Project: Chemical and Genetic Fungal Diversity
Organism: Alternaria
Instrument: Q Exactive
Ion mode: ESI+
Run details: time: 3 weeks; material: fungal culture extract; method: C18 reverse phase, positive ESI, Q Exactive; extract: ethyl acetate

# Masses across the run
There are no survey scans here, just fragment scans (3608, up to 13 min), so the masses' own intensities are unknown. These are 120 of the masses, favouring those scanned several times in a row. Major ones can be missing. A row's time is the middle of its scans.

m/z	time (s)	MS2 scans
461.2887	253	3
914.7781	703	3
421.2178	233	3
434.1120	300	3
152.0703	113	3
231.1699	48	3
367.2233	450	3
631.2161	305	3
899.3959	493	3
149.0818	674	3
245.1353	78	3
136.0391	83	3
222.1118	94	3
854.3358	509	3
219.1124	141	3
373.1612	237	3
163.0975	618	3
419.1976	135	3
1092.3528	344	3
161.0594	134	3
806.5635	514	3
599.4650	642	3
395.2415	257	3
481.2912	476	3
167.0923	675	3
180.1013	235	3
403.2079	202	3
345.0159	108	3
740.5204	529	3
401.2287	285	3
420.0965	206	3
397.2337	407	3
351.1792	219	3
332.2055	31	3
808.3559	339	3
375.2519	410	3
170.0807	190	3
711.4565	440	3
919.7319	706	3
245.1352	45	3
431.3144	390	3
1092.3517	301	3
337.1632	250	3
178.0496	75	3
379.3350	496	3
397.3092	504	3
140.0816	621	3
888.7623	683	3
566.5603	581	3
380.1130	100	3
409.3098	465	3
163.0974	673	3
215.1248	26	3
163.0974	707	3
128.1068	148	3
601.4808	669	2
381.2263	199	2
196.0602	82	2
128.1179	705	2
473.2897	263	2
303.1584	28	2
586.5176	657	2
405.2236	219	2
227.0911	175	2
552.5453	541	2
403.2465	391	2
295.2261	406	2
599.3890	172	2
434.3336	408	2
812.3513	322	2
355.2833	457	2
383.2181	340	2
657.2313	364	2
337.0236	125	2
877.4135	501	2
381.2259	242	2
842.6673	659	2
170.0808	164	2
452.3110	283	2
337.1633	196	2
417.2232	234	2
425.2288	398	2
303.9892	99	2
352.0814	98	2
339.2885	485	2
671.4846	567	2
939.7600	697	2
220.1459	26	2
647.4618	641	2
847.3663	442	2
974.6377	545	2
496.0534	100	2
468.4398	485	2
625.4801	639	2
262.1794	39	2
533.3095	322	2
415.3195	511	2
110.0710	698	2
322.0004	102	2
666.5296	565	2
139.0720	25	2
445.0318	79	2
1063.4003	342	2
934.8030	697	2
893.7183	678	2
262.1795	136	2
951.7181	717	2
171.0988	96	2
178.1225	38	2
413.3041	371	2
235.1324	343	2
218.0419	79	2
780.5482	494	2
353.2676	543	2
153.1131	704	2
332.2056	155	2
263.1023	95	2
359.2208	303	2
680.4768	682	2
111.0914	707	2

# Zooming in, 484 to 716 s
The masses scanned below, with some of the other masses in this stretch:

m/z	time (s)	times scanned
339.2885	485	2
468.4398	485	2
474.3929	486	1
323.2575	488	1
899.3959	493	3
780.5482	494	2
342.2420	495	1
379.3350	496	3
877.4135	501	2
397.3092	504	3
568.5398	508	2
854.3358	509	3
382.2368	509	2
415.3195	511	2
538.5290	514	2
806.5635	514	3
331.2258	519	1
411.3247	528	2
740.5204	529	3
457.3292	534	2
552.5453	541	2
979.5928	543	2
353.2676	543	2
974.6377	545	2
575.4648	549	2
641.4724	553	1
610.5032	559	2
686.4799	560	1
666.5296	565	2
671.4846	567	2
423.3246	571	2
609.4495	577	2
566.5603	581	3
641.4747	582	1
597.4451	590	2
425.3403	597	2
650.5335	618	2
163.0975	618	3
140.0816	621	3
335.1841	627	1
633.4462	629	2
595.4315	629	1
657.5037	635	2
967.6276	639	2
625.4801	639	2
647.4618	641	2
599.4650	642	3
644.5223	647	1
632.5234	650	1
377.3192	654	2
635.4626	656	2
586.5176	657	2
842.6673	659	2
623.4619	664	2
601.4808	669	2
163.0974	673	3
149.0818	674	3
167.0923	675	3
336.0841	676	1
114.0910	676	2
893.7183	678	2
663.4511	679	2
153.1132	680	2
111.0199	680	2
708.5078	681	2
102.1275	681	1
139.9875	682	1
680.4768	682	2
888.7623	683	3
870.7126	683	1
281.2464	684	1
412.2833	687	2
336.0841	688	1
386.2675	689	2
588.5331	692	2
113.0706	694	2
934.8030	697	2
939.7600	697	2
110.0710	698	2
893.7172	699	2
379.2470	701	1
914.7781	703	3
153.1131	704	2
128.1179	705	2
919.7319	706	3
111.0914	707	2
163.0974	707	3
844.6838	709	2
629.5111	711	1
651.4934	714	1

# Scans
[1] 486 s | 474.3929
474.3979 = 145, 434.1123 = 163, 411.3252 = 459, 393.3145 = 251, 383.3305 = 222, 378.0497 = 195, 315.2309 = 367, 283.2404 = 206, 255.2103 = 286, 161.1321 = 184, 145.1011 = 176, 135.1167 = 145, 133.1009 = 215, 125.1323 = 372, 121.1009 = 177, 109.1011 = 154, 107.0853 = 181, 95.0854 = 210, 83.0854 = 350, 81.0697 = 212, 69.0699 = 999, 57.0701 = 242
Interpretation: Ion C30H52NO3+, likely [M+NH4]+ of C30H48O3; structure open.
Peak formulas, by exact mass: 57.0701 = C4H9+; 69.0699 = C5H9+; 81.0697 = C6H9+; 83.0854 = C6H11+; 95.0854 = C7H11+; 107.0853 = C8H11+; 109.1011 = C8H13+; 125.1323 = C9H17+; 133.1009 = C10H13+; 135.1167 = C10H15+; 145.1011 = C11H13+; 161.1321 = C12H17+; 255.2103 = C19H27+; 283.2404 = C21H31+ loss of C9H21NO3; 315.2309 = C21H31O2+ loss of C9H21NO; 383.3305 = C27H43O+ loss of C3H9NO2; 393.3145 = C28H41O+; 411.3252 = C28H43O2+; 474.3979 = precursor

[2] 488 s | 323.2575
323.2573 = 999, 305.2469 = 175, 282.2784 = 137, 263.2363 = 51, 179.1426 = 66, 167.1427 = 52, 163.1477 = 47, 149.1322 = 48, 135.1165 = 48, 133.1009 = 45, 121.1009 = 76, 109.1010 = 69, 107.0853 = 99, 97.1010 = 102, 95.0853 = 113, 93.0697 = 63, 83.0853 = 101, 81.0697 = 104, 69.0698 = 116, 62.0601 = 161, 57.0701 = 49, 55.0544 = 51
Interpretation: Ion formula C20H35O3+; adduct and structure open.
Peak formulas, by exact mass: 55.0544 = C4H7+; 57.0701 = C4H9+; 69.0698 = C5H9+; 81.0697 = C6H9+; 83.0853 = C6H11+; 93.0697 = C7H9+; 95.0853 = C7H11+; 97.1010 = C7H13+; 107.0853 = C8H11+; 109.1010 = C8H13+; 133.1009 = C10H13+ loss of C10H22O3; 135.1165 = C10H15+ loss of C10H20O3; 149.1322 = C11H17+ loss of C9H18O3; 163.1477 = C12H19+ loss of C8H16O3; 167.1427 = C11H19O+ loss of C9H16O2; 179.1426 = C12H19O+ loss of C8H16O2; 263.2363 = C18H31O+ loss of C2H4O2; 305.2469 = C20H33O2+ loss of H2O; 323.2573 = precursor

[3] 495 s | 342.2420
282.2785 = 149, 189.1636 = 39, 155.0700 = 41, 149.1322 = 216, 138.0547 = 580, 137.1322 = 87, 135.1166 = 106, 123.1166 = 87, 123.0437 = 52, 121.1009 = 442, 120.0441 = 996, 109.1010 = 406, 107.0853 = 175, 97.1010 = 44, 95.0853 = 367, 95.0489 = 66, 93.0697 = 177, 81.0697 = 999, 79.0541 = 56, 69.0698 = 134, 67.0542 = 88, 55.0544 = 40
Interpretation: Ion formula C22H32NO2+; adduct and structure open. Likely class: Prenol lipids.
Peak formulas, by exact mass: 55.0544 = C4H7+; 67.0542 = C5H7+; 69.0698 = C5H9+; 79.0541 = C6H7+; 81.0697 = C6H9+; 93.0697 = C7H9+; 95.0489 = C6H7O+; 95.0853 = C7H11+; 97.1010 = C7H13+; 107.0853 = C8H11+; 109.1010 = C8H13+; 120.0441 = C7H6NO+; 123.0437 = C7H7O2+; 123.1166 = C9H15+; 135.1166 = C10H15+; 137.1322 = C10H17+; 138.0547 = C7H8NO2+; 149.1322 = C11H17+ loss of C11H15NO2

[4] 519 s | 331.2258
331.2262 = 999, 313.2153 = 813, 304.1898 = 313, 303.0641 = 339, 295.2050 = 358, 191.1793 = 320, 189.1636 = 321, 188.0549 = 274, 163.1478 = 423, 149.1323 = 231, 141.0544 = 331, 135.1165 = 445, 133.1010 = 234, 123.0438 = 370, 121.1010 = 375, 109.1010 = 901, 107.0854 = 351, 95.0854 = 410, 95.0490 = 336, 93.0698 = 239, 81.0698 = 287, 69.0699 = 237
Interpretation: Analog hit: a known compound | CC(C=O)=CCCC(C)C1CCC(C)C12CC=C(C)C(O)C2 | [M+H-H2O]+ | delta +43.9898 | +CO2. Ion formula C21H31O3+. The link is tentative.
Peak formulas, by exact mass: 69.0699 = C5H9+; 81.0698 = C6H9+; 93.0698 = C7H9+; 95.0854 = C7H11+; 107.0854 = C8H11+; 109.1010 = C8H13+; 123.0438 = C7H7O2+; 133.1010 = C10H13+ loss of C11H18O3; 135.1165 = C10H15+ loss of C11H16O3; 141.0544 = C7H9O3+ loss of C14H22; 149.1323 = C11H17+ loss of C10H14O3; 163.1478 = C12H19+ loss of C9H12O3; 189.1636 = C14H21+ loss of C7H10O3; 313.2153 = C21H29O2+ loss of H2O; 331.2262 = precursor

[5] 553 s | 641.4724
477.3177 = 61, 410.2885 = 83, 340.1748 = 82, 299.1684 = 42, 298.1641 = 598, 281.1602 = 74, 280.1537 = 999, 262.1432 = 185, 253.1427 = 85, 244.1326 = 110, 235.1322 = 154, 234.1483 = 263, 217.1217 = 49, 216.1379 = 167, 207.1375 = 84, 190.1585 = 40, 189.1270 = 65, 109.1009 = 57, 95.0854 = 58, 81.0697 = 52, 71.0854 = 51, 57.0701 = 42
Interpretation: Best ion formula, uncertain: C35H65N2O8+.
Peak formulas, by exact mass: 57.0701 = C4H9+; 71.0854 = C5H11+; 81.0697 = C6H9+; 95.0854 = C7H11+; 109.1009 = C8H13+; 189.1270 = C13H17O+; 207.1375 = C13H19O2+; 216.1379 = C14H18NO+; 217.1217 = C14H17O2+; 234.1483 = C14H20NO2+; 235.1322 = C14H19O3+; 244.1326 = C15H18NO2+; 253.1427 = C14H21O4+; 262.1432 = C15H20NO3+; 280.1537 = C15H22NO4+; 298.1641 = C15H24NO5+; 340.1748 = C17H26NO6+; 410.2885 = C23H40NO5+; 477.3177 = C23H45N2O8+ loss of C12H20

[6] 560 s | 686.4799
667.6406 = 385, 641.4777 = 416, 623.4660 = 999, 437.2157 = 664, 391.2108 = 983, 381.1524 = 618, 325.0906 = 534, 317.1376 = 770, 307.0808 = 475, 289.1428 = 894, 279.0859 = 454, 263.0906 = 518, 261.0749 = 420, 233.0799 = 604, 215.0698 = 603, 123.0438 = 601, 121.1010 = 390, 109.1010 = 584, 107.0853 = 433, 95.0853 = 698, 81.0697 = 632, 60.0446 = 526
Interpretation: Low-mass fragments fit 123.0438 C7H7O2+, 109.1010 C8H13+, 107.0853 C8H11+, 95.0853 C7H11+, 81.0697 C6H9+, 60.0446 C2H6NO+. No formula scored well. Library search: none.

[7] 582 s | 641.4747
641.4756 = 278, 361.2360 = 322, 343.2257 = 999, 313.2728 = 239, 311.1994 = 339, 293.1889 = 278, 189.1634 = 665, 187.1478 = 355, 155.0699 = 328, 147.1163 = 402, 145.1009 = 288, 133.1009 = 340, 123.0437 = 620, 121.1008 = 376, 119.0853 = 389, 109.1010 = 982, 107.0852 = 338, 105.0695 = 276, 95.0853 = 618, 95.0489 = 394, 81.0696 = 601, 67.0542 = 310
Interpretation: Best ion formula, uncertain: C40H65O6+.
Peak formulas, by exact mass: 67.0542 = C5H7+; 81.0696 = C6H9+; 95.0489 = C6H7O+; 95.0853 = C7H11+; 105.0695 = C8H9+; 107.0852 = C8H11+; 109.1010 = C8H13+; 119.0853 = C9H11+; 123.0437 = C7H7O2+; 133.1009 = C10H13+; 145.1009 = C11H13+; 147.1163 = C11H15+; 155.0699 = C8H11O3+; 187.1478 = C14H19+; 189.1634 = C14H21+; 293.1889 = C21H25O+; 311.1994 = C21H27O2+; 313.2728 = C19H37O3+; 343.2257 = C22H31O3+; 361.2360 = C22H33O4+; 641.4756 = precursor

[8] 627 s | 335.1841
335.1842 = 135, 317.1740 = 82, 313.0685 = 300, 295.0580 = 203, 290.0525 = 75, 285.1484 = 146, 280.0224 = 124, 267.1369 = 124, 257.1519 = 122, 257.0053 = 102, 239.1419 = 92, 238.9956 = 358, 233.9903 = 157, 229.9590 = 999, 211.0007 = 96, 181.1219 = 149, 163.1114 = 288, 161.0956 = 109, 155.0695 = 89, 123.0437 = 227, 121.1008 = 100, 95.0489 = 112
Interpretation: Low-mass fragments fit 163.1114 C11H15O+, 155.0695 C8H11O3+, 123.0437 C7H7O2+, 95.0489 C6H7O+. No formula scored well. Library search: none.

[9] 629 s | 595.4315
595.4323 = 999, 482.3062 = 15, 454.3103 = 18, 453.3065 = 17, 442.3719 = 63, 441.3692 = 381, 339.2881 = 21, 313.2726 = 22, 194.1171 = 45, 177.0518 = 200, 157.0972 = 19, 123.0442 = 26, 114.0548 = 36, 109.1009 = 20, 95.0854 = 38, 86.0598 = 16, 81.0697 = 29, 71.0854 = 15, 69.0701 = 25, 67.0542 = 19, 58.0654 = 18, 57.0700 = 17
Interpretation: Ion formula C36H60NaO5+; adduct and structure open. This ion alone may not settle the call.
Peak formulas, by exact mass: 57.0700 = C4H9+; 67.0542 = C5H7+; 69.0701 = C5H9+; 81.0697 = C6H9+; 95.0854 = C7H11+; 109.1009 = C8H13+; 123.0442 = C7H7O2+; 177.0518 = C8H10NaO3+; 313.2726 = C19H37O3+; 339.2881 = C21H39O3+; 441.3692 = C28H50NaO2+ loss of C8H10O3; 595.4323 = precursor

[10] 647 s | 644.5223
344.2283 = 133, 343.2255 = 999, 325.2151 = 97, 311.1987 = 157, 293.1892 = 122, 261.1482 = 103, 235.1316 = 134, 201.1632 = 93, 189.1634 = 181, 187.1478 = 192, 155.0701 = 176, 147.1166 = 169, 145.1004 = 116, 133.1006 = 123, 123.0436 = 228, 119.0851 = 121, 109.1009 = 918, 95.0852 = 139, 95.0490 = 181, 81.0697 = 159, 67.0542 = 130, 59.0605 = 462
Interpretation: Ion C40H70NO5+, likely [M+NH4]+ of C40H66O5; structure open. Likely class: Prenol lipids.
Peak formulas, by exact mass: 67.0542 = C5H7+; 81.0697 = C6H9+; 95.0490 = C6H7O+; 95.0852 = C7H11+; 109.1009 = C8H13+; 119.0851 = C9H11+; 123.0436 = C7H7O2+; 133.1006 = C10H13+; 145.1004 = C11H13+; 147.1166 = C11H15+; 155.0701 = C8H11O3+; 187.1478 = C14H19+; 189.1634 = C14H21+; 201.1632 = C15H21+; 235.1316 = C14H19O3+; 261.1482 = C16H21O3+; 293.1892 = C21H25O+; 311.1987 = C21H27O2+; 325.2151 = C22H29O2+; 343.2255 = C22H31O3+

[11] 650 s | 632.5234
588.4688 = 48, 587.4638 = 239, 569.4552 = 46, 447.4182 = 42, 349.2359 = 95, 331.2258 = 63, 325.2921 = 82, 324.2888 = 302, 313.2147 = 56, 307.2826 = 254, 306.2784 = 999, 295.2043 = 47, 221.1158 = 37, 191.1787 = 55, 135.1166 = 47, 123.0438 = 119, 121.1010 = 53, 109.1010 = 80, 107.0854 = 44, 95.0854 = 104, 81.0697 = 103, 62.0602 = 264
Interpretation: Level 4: C39H70NO5+.
Peak formulas, by exact mass: 62.0602 = C2H8NO+; 81.0697 = C6H9+; 95.0854 = C7H11+; 107.0854 = C8H11+; 109.1010 = C8H13+; 123.0438 = C7H7O2+; 135.1166 = C10H15+; 191.1787 = C14H23+; 295.2043 = C21H27O+; 306.2784 = C20H36NO+; 313.2147 = C21H29O2+; 324.2888 = C20H38NO2+; 331.2258 = C21H31O3+; 349.2359 = C21H33O4+; 447.4182 = C30H55O2+ loss of C9H15NO3; 569.4552 = C37H61O4+; 587.4638 = C37H63O5+ loss of C2H7N

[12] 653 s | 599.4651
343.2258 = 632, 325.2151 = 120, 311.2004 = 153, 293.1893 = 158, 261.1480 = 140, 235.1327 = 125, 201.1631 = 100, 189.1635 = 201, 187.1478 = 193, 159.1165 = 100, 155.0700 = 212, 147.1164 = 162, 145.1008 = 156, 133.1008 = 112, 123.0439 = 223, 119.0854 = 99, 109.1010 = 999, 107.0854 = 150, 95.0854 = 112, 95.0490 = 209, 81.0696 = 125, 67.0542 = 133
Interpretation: Best ion formula, uncertain: C38H63O5+.
Peak formulas, by exact mass: 67.0542 = C5H7+; 81.0696 = C6H9+; 95.0490 = C6H7O+; 95.0854 = C7H11+; 107.0854 = C8H11+; 109.1010 = C8H13+; 119.0854 = C9H11+; 123.0439 = C7H7O2+; 133.1008 = C10H13+; 145.1008 = C11H13+; 147.1164 = C11H15+; 155.0700 = C8H11O3+; 159.1165 = C12H15+; 187.1478 = C14H19+; 189.1635 = C14H21+; 201.1631 = C15H21+; 235.1327 = C14H19O3+; 261.1480 = C16H21O3+; 293.1893 = C21H25O+; 311.2004 = C21H27O2+; 325.2151 = C22H29O2+; 343.2258 = C22H31O3+

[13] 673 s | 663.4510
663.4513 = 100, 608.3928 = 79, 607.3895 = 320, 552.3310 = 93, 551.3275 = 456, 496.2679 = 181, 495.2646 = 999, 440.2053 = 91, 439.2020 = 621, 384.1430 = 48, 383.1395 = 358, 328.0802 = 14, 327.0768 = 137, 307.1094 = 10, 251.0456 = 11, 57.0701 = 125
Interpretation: C42H63O4P, seen as [M+H]+. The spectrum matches Tris(2,4-di-tert-butylphenyl)phosphate, CC(C)(C)c1ccc(OP(=O)(Oc2ccc(C(C)(C)C)cc2C(C)(C)C)Oc2ccc(C(C)(C)C)cc2C(C)(C)C)c(C(C)(C)C)c1 (MSI level 2). Compound class: Organic phosphoric acids and derivatives.
Peak formulas, by exact mass: 327.0768 = C18H16O4P+; 383.1395 = C22H24O4P+; 439.2020 = C26H32O4P+; 495.2646 = C30H40O4P+ loss of C12H24; 551.3275 = C34H48O4P+ loss of C8H16; 607.3895 = C38H56O4P+ loss of C4H8; 663.4513 = precursor

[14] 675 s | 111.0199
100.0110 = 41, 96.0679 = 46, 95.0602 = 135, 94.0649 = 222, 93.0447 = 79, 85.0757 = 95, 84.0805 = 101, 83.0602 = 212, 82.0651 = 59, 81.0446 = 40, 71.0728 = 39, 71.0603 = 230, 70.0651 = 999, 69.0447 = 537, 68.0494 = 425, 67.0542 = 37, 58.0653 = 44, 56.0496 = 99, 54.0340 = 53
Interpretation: No formula scored well. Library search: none.

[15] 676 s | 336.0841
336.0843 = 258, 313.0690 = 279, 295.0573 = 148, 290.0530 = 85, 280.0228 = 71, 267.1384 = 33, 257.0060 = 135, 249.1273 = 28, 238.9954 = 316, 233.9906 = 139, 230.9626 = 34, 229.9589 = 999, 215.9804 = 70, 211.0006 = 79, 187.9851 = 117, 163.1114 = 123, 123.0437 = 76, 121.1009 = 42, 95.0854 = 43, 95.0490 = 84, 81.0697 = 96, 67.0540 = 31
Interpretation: Low-mass fragments fit 123.0437 C7H7O2+, 95.0490 C6H7O+, 81.0697 C6H9+. No formula scored well. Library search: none.

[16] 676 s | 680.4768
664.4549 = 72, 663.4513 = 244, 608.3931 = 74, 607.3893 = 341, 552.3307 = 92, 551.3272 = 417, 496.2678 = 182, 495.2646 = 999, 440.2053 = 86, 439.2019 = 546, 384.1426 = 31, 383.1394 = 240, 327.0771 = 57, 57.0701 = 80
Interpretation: Appears at about the same time as scan 13, and the two masses fit one molecule, C42H63O4P, as [M+H]+ there and [M+NH4]+ here. Likely Tris(2,4-di-tert-butylphenyl)phosphate, CC(C)(C)c1ccc(OP(=O)(Oc2ccc(C(C)(C)C)cc2C(C)(C)C)Oc2ccc(C(C)(C)C)cc2C(C)(C)C)c(C(C)(C)C)c1 (C42H63O4P, [M+NH4]+). Likely class: Organic phosphoric acids and derivatives.
Possible structures for C42H63O4P [M+NH4]+ (probability): Tris(2,4-di-tert-butylphenyl)phosphate, CC(C)(C)c1ccc(OP(=O)(Oc2ccc(C(C)(C)C)cc2C(C)(C)C)Oc2ccc(C(C)(C)C)cc2C(C)(C)C)c(C(C)(C)C)c1 0.86; something else 0.14
Peak formulas, by exact mass: 57.0701 = C4H9+ from *C(C)(C)C; 327.0771 = C18H16O4P+; 383.1394 = C22H24O4P+; 439.2019 = C26H32O4P+; 495.2646 = C30H40O4P+ loss of C12H27N; 551.3272 = C34H48O4P+ loss of C8H19N; 607.3893 = C38H56O4P+ loss of C4H11N; 663.4513 = C42H64O4P+ loss of NH3

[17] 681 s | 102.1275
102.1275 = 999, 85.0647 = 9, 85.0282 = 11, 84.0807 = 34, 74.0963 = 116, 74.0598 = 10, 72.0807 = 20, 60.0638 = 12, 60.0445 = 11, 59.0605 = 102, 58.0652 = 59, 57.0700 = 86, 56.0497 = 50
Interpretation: [M+H]+ of C6H15N; best candidate, uncertain: Triethylamine, CCN(CC)CC. Likely class: Organonitrogen compounds.
Possible structures for C6H15N [M+H]+ (probability): Triethylamine, CCN(CC)CC 0.61; N,N-dimethylbutylamine, CCCCN(C)C 0.04; hexylamine, CCCCCCN 0.03; something else 0.32
Peak formulas, by exact mass: 57.0700 = C4H9+ loss of C2H7N; 58.0652 = C3H8N+ loss of C3H8; 72.0807 = C4H10N+ loss of C2H6; 74.0963 = C4H12N+ loss of C2H4; 102.1275 = precursor

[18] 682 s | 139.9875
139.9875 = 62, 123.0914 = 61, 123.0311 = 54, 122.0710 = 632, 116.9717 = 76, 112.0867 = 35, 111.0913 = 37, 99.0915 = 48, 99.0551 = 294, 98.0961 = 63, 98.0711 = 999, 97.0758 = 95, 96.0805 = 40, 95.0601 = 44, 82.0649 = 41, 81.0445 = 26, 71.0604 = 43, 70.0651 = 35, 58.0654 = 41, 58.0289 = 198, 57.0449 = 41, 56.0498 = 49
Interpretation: No formula scored well. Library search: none.

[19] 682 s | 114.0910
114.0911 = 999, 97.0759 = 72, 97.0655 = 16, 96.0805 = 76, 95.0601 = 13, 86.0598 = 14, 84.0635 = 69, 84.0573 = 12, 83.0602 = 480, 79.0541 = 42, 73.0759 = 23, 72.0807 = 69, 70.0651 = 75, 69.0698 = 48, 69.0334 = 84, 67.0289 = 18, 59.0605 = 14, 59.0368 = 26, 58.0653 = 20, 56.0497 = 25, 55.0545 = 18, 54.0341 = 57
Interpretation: Ion C6H12NO+, likely [M+H]+ of C6H11NO; structure open.

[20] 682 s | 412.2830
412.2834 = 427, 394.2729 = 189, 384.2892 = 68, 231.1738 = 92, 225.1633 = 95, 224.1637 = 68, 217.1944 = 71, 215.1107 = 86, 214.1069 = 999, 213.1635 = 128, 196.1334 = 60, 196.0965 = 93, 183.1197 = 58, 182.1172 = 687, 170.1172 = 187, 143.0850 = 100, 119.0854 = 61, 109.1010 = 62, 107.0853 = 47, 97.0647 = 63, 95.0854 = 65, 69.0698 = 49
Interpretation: Ion formula C26H38NO3+; adduct and structure open. Likely class: Prenol lipids.
Peak formulas, by exact mass: 69.0698 = C5H9+; 95.0854 = C7H11+; 97.0647 = C6H9O+; 107.0853 = C8H11+; 109.1010 = C8H13+; 119.0854 = C9H11+; 143.0850 = C11H11+; 170.1172 = C9H16NO2+; 182.1172 = C10H16NO2+; 196.0965 = C10H14NO3+; 196.1334 = C11H18NO2+; 213.1635 = C16H21+ loss of C10H17NO3; 217.1944 = C16H25+ loss of C10H13NO3; 224.1637 = C13H22NO2+ loss of C13H16O; 225.1633 = C17H21+ loss of C9H17NO3; 231.1738 = C16H23O+ loss of C10H15NO2; 384.2892 = C25H38NO2+ loss of CO; 394.2729 = C26H36NO2+ loss of H2O; 412.2834 = precursor

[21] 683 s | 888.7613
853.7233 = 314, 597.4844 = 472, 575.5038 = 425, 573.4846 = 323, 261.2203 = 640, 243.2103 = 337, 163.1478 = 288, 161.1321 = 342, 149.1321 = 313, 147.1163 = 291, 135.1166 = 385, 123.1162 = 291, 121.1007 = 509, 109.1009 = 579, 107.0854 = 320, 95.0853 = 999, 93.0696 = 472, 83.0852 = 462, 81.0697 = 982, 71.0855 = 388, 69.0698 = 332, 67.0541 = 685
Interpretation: Best ion formula, uncertain: C55H102NO7+.
Peak formulas, by exact mass: 67.0541 = C5H7+; 69.0698 = C5H9+; 71.0855 = C5H11+; 81.0697 = C6H9+; 83.0852 = C6H11+; 93.0696 = C7H9+; 95.0853 = C7H11+; 107.0854 = C8H11+; 109.1009 = C8H13+; 123.1162 = C9H15+; 135.1166 = C10H15+; 147.1163 = C11H15+; 149.1321 = C11H17+; 161.1321 = C12H17+; 163.1478 = C12H19+; 243.2103 = C18H27+; 261.2203 = C18H29O+; 573.4846 = C37H65O4+; 575.5038 = C37H67O4+; 853.7233 = C55H97O6+ loss of H2O + NH3

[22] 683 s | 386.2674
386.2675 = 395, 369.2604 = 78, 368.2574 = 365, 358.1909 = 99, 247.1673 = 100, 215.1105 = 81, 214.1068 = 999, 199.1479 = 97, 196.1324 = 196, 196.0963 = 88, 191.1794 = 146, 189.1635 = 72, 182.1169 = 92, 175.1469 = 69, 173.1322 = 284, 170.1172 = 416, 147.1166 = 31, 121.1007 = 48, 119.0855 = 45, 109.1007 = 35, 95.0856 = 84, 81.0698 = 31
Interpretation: Ion C24H36NO3+, likely [M+H]+ of C24H35NO3; structure open.
Peak formulas, by exact mass: 95.0856 = C7H11+; 119.0855 = C9H11+; 170.1172 = C9H16NO2+; 173.1322 = C13H17+; 175.1469 = C13H19+; 182.1169 = C10H16NO2+; 189.1635 = C14H21+ loss of C10H15NO3; 191.1794 = C14H23+ loss of C10H13NO3; 196.0963 = C10H14NO3+ loss of C14H22; 196.1324 = C11H18NO2+ loss of C13H18O; 199.1479 = C15H19+ loss of C9H17NO3; 368.2574 = C24H34NO2+ loss of H2O; 386.2675 = precursor

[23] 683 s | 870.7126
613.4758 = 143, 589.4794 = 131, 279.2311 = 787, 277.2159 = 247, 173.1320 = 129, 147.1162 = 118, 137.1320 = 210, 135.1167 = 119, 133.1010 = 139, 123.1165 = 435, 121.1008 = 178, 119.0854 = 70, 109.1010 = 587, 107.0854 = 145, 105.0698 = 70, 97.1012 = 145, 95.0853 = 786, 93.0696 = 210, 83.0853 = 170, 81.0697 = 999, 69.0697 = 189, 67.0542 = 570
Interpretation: Low-mass fragments fit 173.1320 C13H17+, 147.1162 C11H15+, 137.1320 C10H17+, 135.1167 C10H15+, 133.1010 C10H13+, 123.1165 C9H15+, 119.0854 C9H11+, 109.1010 C8H13+, 107.0854 C8H11+, 105.0698 C8H9+, 97.1012 C7H13+, 95.0853 C7H11+, 93.0696 C7H9+, 83.0853 C6H11+, 81.0697 C6H9+, 69.0697 C5H9+, 67.0542 C5H7+. No formula scored well. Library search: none. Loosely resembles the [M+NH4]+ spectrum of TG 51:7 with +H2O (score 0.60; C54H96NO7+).

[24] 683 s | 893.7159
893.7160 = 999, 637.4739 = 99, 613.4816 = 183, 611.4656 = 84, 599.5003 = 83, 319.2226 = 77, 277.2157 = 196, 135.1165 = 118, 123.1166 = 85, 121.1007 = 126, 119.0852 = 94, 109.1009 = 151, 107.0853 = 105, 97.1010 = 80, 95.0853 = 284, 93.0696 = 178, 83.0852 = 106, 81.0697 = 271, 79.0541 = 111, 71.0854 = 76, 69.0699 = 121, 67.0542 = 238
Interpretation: Ion C55H98NaO7+, likely [M+Na]+ of C55H98O7; structure open. This ion alone may not settle the call.
Peak formulas, by exact mass: 67.0542 = C5H7+; 69.0699 = C5H9+; 71.0854 = C5H11+; 79.0541 = C6H7+; 81.0697 = C6H9+; 83.0852 = C6H11+; 93.0696 = C7H9+; 95.0853 = C7H11+; 97.1010 = C7H13+; 107.0853 = C8H11+; 109.1009 = C8H13+; 119.0852 = C9H11+; 123.1166 = C9H15+; 135.1165 = C10H15+; 277.2157 = C18H29O2+; 319.2226 = C18H32NaO3+; 611.4656 = C39H63O5+; 613.4816 = C39H65O5+; 893.7160 = precursor

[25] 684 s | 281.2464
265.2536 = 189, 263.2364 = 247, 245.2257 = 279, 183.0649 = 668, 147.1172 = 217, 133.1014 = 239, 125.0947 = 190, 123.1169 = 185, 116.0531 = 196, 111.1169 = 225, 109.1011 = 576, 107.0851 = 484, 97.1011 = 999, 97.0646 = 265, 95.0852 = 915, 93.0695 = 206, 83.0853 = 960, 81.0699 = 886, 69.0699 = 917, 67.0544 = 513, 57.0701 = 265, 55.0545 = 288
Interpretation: Ion formula C18H33O2+; adduct and structure open. Likely class: Fatty Acyls.
Peak formulas, by exact mass: 55.0545 = C4H7+; 57.0701 = C4H9+; 67.0544 = C5H7+; 69.0699 = C5H9+; 81.0699 = C6H9+; 83.0853 = C6H11+ loss of C12H22O2; 93.0695 = C7H9+ loss of C11H24O2; 95.0852 = C7H11+ loss of C11H22O2; 97.0646 = C6H9O+ loss of C12H24O; 97.1011 = C7H13+ loss of C11H20O2; 107.0851 = C8H11+ loss of C10H22O2; 109.1011 = C8H13+ loss of C10H20O2; 111.1169 = C8H15+ loss of C10H18O2; 123.1169 = C9H15+ loss of C9H18O2; 133.1014 = C10H13+; 147.1172 = C11H15+; 245.2257 = C18H29+ loss of 2 H2O; 263.2364 = C18H31O+ loss of H2O

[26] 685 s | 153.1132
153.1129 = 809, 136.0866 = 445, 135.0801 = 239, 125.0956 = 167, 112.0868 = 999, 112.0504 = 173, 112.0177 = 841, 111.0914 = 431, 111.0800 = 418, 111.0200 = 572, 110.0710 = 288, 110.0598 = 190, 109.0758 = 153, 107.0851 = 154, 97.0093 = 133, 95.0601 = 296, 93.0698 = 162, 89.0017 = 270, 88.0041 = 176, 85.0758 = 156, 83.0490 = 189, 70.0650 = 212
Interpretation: Ion formula C7H13N4+; adduct and structure open.

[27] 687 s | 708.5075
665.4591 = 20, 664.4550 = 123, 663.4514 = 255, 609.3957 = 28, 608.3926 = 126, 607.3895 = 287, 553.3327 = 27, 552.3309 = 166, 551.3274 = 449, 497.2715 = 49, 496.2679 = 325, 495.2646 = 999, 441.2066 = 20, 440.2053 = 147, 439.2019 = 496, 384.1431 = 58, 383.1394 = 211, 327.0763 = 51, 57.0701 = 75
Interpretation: Neutral losses: C2H7N to 663.4514. Low-mass fragments fit 57.0701 C4H9+. Candidate ion formulas, none certain: C46H66N3O3+ 0.19. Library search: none.

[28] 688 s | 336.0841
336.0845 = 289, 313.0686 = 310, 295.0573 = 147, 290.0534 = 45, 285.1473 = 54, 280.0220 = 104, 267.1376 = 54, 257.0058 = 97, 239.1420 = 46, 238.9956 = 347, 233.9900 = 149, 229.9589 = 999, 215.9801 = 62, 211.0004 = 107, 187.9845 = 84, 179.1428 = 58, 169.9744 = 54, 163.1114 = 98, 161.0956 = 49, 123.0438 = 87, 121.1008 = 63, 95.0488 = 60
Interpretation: Neutral losses: C4H8 to 280.0220. Low-mass fragments fit 123.0438 C7H7O2+, 95.0488 C6H7O+. No formula scored well. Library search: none.

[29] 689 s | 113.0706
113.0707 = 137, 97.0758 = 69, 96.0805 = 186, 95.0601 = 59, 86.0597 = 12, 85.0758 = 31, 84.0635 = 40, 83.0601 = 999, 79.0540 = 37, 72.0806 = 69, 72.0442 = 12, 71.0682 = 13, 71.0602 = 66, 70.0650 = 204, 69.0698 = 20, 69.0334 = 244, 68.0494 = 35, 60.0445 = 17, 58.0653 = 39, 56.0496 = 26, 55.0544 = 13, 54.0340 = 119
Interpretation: Ion C5H9N2O+, likely [M+H]+ of C5H8N2O; structure open.
Peak formulas, by exact mass: 54.0340 = C3H4N+ loss of C2H5NO; 69.0334 = C4H5O+ loss of CH4N2; 70.0650 = C4H8N+ loss of HNCO; 71.0602 = C3H7N2+ loss of C2H2O; 83.0601 = C4H7N2+ loss of CH2O; 95.0601 = C5H7N2+ loss of H2O; 113.0707 = precursor

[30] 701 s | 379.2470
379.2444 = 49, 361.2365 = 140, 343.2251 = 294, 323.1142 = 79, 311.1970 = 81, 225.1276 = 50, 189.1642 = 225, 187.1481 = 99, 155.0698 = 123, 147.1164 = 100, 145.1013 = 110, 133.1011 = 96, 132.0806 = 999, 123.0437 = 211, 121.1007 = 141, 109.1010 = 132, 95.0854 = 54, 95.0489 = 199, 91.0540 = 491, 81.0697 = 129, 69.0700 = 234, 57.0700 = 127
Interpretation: Ion C22H35O5+, likely [M+H]+ of C22H34O5; structure open. Likely class: Prenol lipids.
Peak formulas, by exact mass: 57.0700 = C4H9+; 69.0700 = C5H9+; 81.0697 = C6H9+; 91.0540 = C7H7+; 95.0489 = C6H7O+; 95.0854 = C7H11+; 109.1010 = C8H13+; 123.0437 = C7H7O2+; 133.1011 = C10H13+; 145.1013 = C11H13+; 147.1164 = C11H15+; 155.0698 = C8H11O3+; 187.1481 = C14H19+ loss of C8H16O5; 189.1642 = C14H21+ loss of C8H14O5; 343.2251 = C22H31O3+ loss of 2 H2O; 361.2365 = C22H33O4+ loss of H2O; 379.2444 = precursor

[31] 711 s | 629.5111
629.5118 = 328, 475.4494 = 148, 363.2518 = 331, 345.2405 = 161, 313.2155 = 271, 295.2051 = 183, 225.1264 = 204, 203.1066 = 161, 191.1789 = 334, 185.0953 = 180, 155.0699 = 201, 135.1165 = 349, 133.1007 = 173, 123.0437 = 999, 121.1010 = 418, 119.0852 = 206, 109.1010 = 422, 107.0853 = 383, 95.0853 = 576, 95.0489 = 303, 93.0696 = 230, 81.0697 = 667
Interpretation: Ion formula C40H69O5+; adduct and structure open.
Peak formulas, by exact mass: 81.0697 = C6H9+; 93.0696 = C7H9+; 95.0489 = C6H7O+; 95.0853 = C7H11+; 107.0853 = C8H11+; 109.1010 = C8H13+; 119.0852 = C9H11+; 123.0437 = C7H7O2+; 133.1007 = C10H13+; 135.1165 = C10H15+; 155.0699 = C8H11O3+; 185.0953 = C13H13O+; 191.1789 = C14H23+; 203.1066 = C13H15O2+; 225.1264 = C16H17O+; 295.2051 = C21H27O+; 313.2155 = C21H29O2+; 345.2405 = C22H33O3+; 363.2518 = C22H35O4+; 475.4494 = C32H59O2+ loss of C8H10O3; 629.5118 = precursor

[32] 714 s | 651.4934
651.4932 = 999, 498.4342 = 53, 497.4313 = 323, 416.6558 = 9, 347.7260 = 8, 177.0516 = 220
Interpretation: Ion formula C40H68NaO5+; adduct and structure open. This ion alone may not settle the call.
Peak formulas, by exact mass: 177.0516 = C8H10NaO3+; 497.4313 = C32H58NaO2+ loss of C8H10O3; 651.4932 = precursor

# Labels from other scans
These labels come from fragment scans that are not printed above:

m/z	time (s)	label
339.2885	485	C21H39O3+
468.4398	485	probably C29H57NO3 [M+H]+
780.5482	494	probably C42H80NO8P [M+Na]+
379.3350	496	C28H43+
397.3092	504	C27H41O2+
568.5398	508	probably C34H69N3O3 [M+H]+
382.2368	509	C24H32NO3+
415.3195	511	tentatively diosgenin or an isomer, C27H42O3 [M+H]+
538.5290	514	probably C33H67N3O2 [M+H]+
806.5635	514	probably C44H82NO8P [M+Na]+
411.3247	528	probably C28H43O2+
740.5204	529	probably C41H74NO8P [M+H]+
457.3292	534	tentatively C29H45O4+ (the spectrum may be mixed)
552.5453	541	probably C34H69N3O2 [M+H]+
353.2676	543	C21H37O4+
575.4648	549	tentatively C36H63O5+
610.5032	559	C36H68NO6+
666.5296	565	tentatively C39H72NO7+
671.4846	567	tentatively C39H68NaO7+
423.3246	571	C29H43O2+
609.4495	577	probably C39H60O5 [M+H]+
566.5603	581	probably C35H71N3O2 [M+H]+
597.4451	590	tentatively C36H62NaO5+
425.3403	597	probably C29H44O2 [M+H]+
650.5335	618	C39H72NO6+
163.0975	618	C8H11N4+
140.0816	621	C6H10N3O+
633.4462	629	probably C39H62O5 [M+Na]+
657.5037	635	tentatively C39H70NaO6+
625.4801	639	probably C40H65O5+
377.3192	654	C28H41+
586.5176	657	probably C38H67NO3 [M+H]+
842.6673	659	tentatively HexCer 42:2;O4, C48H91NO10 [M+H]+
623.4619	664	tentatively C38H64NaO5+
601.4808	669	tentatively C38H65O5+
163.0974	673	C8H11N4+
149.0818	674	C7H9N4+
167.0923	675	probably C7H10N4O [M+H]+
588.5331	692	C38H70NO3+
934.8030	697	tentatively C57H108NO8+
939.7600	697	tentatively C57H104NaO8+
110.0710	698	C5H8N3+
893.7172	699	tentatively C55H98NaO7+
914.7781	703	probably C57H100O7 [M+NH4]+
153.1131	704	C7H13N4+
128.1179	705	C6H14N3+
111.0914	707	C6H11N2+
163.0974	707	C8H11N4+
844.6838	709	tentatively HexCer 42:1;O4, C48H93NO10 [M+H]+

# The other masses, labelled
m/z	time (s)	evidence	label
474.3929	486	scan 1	probably C30H48O3 [M+NH4]+
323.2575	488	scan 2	C20H35O3+
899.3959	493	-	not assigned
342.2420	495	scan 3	C22H32NO2+
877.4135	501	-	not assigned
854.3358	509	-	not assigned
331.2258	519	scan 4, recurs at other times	C21H31O3+ (perhaps background, or a peak's tail)
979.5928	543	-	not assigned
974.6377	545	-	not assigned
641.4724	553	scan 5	tentatively C35H65N2O8+
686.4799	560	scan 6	not assigned
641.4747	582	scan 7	tentatively C40H65O6+
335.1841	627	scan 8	not assigned
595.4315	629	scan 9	probably C36H60NaO5+
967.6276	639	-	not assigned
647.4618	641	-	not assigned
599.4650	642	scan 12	tentatively C38H63O5+
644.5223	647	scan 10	probably C40H66O5 [M+NH4]+
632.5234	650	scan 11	C39H70NO5+
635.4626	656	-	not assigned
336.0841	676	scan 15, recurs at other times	not assigned (perhaps background, or a peak's tail)
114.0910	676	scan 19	probably C6H11NO [M+H]+
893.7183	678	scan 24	probably C55H98O7 [M+Na]+
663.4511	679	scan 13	putatively Tris(2,4-di-tert-butylphenyl)phosphate, C42H63O4P [M+H]+, usually a lab contaminant
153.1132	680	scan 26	probably C7H13N4+
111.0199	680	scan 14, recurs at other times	not assigned (perhaps background, or a peak's tail)
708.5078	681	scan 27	not assigned
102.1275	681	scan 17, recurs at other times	tentatively Triethylamine, C6H15N [M+H]+, usually a lab contaminant (perhaps background, or a peak's tail)
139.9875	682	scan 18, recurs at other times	not assigned (perhaps background, or a peak's tail)
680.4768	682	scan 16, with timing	probably [M+NH4]+ of the molecule that gives 663.4511 (putatively Tris(2,4-di-tert-butylphenyl)phosphate), usually a lab contaminant
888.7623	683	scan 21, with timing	probably [M+NH4]+ of the molecule that gives 893.7183 (C55H98O7)
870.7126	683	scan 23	not assigned
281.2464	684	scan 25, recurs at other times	C18H33O2+ (perhaps background, or a peak's tail)
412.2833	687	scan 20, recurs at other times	C26H38NO3+ (perhaps background, or a peak's tail)
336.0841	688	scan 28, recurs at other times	not assigned (perhaps background, or a peak's tail)
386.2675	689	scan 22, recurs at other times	probably C24H35NO3 [M+H]+ (perhaps background, or a peak's tail)
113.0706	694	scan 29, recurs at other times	probably C5H8N2O [M+H]+ (perhaps background, or a peak's tail)
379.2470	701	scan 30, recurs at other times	probably C22H34O5 [M+H]+ (perhaps background, or a peak's tail)
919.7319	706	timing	probably [M+Na]+ of the molecule that gives 914.7781 (C57H100O7)
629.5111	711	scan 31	C40H69O5+
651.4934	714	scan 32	probably C40H68NaO5+

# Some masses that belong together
- At 678 s, 2 masses probably come from one molecule, C55H98O7: 893.7183 [M+Na]+ and 888.7623 [M+NH4]+.
- At 679 s, 2 masses probably come from one molecule, putatively Tris(2,4-di-tert-butylphenyl)phosphate (C42H63O4P), usually a lab contaminant: 663.4511 [M+H]+ and 680.4768 [M+NH4]+.
- At 703 s, 2 masses probably come from one molecule, C57H100O7: 914.7781 [M+NH4]+ and 919.7319 [M+Na]+.